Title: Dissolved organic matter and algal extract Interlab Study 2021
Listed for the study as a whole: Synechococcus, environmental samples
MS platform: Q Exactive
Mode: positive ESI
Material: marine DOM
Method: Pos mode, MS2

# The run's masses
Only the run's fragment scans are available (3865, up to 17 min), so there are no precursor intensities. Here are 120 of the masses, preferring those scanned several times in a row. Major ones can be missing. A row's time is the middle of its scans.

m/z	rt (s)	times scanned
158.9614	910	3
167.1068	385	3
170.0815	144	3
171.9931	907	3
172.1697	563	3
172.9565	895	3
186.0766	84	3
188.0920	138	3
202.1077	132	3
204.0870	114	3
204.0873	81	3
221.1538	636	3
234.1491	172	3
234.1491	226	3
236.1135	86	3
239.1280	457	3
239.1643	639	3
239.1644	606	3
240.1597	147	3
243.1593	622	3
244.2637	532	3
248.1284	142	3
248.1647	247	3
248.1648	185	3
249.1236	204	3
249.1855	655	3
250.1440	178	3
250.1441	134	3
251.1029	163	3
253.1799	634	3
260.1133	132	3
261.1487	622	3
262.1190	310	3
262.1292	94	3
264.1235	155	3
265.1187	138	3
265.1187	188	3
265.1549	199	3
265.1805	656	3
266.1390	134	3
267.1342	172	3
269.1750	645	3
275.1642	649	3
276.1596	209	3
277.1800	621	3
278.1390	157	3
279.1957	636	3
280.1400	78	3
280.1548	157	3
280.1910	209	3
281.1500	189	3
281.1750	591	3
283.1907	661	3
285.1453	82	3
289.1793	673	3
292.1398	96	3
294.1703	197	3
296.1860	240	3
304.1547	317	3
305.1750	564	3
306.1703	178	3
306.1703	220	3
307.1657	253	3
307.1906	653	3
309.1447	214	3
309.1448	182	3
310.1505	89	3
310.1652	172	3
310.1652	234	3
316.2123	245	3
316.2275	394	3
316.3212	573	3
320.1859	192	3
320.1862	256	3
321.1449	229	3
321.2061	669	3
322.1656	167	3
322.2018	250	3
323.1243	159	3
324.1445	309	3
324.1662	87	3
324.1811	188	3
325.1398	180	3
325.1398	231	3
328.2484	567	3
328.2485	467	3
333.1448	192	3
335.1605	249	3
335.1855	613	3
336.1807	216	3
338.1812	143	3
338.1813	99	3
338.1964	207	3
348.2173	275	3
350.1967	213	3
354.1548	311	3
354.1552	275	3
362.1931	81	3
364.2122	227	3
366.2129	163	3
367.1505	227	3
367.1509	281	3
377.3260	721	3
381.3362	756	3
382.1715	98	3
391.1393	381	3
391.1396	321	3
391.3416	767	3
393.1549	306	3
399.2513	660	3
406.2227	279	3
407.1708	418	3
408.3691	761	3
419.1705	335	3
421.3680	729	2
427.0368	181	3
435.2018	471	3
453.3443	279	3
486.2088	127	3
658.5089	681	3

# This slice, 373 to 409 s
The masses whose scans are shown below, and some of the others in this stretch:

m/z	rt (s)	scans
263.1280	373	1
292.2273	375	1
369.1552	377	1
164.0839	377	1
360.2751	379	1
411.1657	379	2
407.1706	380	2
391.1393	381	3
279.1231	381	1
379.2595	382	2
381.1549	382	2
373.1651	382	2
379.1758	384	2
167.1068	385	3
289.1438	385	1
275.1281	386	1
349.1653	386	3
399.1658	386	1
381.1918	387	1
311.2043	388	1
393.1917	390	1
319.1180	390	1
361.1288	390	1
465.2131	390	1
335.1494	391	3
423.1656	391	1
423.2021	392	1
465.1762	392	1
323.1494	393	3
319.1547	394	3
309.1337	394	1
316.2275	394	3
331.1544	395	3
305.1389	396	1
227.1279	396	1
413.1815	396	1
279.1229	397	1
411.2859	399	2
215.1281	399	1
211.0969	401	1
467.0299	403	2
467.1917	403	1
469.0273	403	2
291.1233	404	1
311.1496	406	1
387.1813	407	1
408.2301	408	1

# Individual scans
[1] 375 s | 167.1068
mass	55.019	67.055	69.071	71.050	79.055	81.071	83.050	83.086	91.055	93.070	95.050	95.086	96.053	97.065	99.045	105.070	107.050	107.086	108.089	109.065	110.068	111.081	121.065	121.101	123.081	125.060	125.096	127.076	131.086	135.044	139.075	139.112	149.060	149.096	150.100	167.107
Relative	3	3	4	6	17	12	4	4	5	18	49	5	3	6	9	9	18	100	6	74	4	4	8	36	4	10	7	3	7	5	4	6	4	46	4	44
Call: Likely formula C10H14O2 ([M+H]+, ion C10H15O2+).

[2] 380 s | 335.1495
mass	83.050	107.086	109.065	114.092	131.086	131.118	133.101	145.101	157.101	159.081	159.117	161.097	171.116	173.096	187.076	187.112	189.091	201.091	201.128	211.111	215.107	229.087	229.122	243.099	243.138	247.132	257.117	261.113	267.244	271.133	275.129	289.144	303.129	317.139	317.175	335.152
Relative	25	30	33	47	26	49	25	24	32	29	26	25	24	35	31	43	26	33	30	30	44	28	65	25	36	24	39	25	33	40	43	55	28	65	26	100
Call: Ion formula C18H23O6+; adduct and structure open.

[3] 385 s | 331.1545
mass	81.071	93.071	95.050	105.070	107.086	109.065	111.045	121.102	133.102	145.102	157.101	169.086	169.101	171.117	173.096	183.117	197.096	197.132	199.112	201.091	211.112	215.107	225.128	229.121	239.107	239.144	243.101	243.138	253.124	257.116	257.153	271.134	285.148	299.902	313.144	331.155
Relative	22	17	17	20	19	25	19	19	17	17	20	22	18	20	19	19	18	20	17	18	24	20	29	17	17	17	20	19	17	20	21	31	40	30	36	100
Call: Ion formula C19H23O5+; adduct and structure open.

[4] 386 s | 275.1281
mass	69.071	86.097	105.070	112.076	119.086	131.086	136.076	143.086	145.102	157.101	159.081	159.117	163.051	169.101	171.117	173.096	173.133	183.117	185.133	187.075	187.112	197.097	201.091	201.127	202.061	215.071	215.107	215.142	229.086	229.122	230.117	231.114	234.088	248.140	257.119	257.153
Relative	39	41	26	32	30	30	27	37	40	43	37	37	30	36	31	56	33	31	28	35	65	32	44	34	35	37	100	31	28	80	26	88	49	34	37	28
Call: Neutral losses: H2O to 257.119, C2H4O2 to 215.107, C2H2O3 to 201.127, C5H8O4 to 143.086. By mass alone: 159.117 C12H15+, 157.101 C12H13+, 145.102 C11H13+, 86.097 C5H12N+, 69.071 C5H9+. Formula: undetermined. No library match.

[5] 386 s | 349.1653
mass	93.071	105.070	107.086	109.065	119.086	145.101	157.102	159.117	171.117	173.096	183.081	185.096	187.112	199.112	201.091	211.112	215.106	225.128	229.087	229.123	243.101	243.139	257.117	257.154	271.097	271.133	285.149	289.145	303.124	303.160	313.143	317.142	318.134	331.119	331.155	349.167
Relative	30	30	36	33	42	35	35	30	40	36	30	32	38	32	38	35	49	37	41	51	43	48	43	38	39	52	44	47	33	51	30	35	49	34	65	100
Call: Ion formula C19H25O6+; adduct and structure open.

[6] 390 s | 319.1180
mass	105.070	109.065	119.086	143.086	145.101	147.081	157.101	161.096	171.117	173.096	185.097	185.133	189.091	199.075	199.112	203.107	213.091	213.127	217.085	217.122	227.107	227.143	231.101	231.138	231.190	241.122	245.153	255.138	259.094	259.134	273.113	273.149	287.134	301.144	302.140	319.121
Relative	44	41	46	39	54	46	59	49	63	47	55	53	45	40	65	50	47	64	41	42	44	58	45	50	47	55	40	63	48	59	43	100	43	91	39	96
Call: Neutral losses: CH2O2 to 273.113, C6H8O6 to 143.086. Ion formula probably C17H19O6+.

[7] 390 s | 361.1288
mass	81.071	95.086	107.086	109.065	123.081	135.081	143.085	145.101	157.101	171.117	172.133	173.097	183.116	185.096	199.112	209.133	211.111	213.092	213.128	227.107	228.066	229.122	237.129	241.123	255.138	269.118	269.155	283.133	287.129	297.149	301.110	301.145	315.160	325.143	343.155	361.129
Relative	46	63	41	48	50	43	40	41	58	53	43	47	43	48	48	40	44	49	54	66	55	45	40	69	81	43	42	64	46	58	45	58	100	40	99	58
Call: Neutral losses: C2H2O3 to 287.129, C6H8O6 to 185.096. Ion formula probably C19H21O7+. This scan alone may not settle the call.

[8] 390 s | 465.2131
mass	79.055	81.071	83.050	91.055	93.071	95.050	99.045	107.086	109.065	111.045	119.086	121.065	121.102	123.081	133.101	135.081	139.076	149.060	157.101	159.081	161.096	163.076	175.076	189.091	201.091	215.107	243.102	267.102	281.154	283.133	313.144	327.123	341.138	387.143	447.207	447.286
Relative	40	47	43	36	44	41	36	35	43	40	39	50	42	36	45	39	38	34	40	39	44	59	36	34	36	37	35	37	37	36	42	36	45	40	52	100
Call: Likely formula C24H32O9 ([M+H]+, ion C24H33O9+).

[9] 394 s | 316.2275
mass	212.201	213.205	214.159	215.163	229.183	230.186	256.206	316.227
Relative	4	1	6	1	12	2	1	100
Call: Ion formula C20H30NO2+; adduct and structure open.

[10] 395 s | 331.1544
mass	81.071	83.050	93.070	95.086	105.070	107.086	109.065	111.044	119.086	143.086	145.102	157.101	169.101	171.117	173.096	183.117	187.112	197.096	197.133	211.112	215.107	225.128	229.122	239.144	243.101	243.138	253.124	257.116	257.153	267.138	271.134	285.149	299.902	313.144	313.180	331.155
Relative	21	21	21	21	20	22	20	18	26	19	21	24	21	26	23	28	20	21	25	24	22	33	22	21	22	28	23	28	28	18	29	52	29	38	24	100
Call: Ion formula C19H23O5+; adduct and structure open.

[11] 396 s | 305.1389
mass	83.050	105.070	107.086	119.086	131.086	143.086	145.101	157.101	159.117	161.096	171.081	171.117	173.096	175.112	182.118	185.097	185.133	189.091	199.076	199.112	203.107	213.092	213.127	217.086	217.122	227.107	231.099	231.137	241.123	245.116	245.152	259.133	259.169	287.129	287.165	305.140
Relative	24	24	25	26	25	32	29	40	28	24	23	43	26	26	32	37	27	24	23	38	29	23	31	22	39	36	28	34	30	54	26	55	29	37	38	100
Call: Ion formula C17H21O5+; adduct and structure open.

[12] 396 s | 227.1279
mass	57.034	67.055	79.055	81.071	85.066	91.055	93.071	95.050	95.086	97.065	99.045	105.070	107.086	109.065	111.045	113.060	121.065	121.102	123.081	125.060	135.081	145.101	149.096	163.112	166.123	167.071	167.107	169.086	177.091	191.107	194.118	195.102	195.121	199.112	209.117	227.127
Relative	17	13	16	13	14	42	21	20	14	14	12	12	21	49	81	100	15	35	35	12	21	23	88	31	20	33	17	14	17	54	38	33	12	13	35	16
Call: Likely formula C12H18O4 ([M+H]+, ion C12H19O4+).

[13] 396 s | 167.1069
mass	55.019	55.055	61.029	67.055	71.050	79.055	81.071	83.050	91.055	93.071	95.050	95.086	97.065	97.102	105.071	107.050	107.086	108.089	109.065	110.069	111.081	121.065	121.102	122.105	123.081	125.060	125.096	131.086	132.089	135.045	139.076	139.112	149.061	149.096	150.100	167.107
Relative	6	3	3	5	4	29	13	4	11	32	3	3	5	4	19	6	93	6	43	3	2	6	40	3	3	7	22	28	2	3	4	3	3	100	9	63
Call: Ion formula C10H15O2+; adduct and structure open.

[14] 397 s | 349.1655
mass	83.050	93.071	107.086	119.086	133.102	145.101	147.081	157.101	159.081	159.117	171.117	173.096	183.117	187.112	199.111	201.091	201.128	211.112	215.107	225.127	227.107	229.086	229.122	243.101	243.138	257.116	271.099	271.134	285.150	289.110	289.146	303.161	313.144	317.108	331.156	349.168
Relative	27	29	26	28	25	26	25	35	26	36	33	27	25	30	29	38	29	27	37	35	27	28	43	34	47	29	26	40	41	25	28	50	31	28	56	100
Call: Ion formula C19H25O6+; adduct and structure open.

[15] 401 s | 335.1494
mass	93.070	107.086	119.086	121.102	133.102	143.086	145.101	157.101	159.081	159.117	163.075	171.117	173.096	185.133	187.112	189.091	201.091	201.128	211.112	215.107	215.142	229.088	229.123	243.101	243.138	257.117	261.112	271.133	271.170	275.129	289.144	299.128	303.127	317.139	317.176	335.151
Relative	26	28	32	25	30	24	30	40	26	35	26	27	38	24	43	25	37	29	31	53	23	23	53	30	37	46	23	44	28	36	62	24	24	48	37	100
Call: Ion formula C18H23O6+; adduct and structure open.

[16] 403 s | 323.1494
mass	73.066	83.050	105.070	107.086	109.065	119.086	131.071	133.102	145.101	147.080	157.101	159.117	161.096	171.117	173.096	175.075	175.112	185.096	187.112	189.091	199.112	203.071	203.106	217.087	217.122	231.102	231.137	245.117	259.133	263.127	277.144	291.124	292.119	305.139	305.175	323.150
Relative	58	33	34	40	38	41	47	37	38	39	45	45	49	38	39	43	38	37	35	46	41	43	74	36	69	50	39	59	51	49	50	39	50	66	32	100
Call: Likely formula C17H22O6 ([M+H]+, ion C17H23O6+).

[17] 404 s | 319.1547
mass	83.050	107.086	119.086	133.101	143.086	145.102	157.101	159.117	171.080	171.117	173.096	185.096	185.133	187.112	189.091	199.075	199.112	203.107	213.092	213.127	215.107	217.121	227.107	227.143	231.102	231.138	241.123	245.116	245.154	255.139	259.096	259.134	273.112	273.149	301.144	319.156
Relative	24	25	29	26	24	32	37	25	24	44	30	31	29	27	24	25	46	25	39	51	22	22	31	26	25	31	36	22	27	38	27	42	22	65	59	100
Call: Ion formula C18H23O5+; adduct and structure open.

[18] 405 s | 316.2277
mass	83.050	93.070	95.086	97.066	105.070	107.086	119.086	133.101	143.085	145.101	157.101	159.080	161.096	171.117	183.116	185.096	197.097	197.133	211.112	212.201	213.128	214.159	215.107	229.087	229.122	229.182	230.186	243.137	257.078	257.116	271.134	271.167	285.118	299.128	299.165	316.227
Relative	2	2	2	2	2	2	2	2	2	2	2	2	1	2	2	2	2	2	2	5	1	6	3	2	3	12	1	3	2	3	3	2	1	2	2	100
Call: Ion formula C20H30NO2+; adduct and structure open.

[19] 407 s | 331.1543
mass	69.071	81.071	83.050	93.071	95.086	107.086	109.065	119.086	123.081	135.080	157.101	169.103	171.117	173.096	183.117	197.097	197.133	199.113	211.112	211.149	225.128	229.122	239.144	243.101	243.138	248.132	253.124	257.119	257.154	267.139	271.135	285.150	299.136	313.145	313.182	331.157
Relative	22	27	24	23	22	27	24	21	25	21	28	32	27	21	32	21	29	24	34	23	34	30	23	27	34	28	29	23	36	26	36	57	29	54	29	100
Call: Ion formula C19H23O5+; adduct and structure open.

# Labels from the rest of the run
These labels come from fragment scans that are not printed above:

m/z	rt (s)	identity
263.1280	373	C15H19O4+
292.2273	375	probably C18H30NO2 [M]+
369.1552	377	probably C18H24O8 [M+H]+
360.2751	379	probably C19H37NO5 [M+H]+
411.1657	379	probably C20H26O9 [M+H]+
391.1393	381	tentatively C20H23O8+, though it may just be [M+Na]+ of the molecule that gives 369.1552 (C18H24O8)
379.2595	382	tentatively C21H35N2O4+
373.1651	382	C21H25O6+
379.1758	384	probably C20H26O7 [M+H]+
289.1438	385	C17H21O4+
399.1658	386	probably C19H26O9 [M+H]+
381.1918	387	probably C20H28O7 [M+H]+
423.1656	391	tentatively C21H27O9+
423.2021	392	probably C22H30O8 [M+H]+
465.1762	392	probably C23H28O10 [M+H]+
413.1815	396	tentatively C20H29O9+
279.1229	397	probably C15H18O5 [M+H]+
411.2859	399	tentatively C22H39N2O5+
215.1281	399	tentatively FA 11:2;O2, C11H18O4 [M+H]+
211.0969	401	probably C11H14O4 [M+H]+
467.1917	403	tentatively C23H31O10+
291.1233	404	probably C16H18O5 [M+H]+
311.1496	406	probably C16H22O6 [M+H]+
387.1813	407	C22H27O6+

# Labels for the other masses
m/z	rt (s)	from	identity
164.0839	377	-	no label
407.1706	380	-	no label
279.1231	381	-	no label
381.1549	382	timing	probably [M+H-H2O]+ of the molecule that gives 399.1658 (C19H26O9)
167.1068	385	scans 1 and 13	probably C10H14O2 [M+H]+
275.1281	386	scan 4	no label
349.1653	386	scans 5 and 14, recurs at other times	C19H25O6+ (perhaps background, or a peak's tail)
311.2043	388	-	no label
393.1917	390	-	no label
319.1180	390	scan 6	tentatively C17H19O6+
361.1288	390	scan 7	tentatively C19H21O7+
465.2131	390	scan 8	probably C24H32O9 [M+H]+
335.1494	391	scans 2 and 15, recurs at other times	C18H23O6+ (perhaps background, or a peak's tail)
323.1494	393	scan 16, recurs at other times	probably C17H22O6 [M+H]+ (perhaps background, or a peak's tail)
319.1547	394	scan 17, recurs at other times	C18H23O5+ (perhaps background, or a peak's tail)
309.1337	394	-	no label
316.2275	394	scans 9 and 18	C20H30NO2+
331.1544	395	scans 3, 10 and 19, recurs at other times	C19H23O5+ (perhaps background, or a peak's tail)
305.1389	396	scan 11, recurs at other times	C17H21O5+ (perhaps background, or a peak's tail)
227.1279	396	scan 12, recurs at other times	probably C12H18O4 [M+H]+ (perhaps background, or a peak's tail)
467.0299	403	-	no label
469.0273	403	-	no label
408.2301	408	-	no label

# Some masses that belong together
- At 386 s, 2 masses probably come from one molecule, C19H26O9: 399.1658 [M+H]+ and 381.1549 [M+H-H2O]+.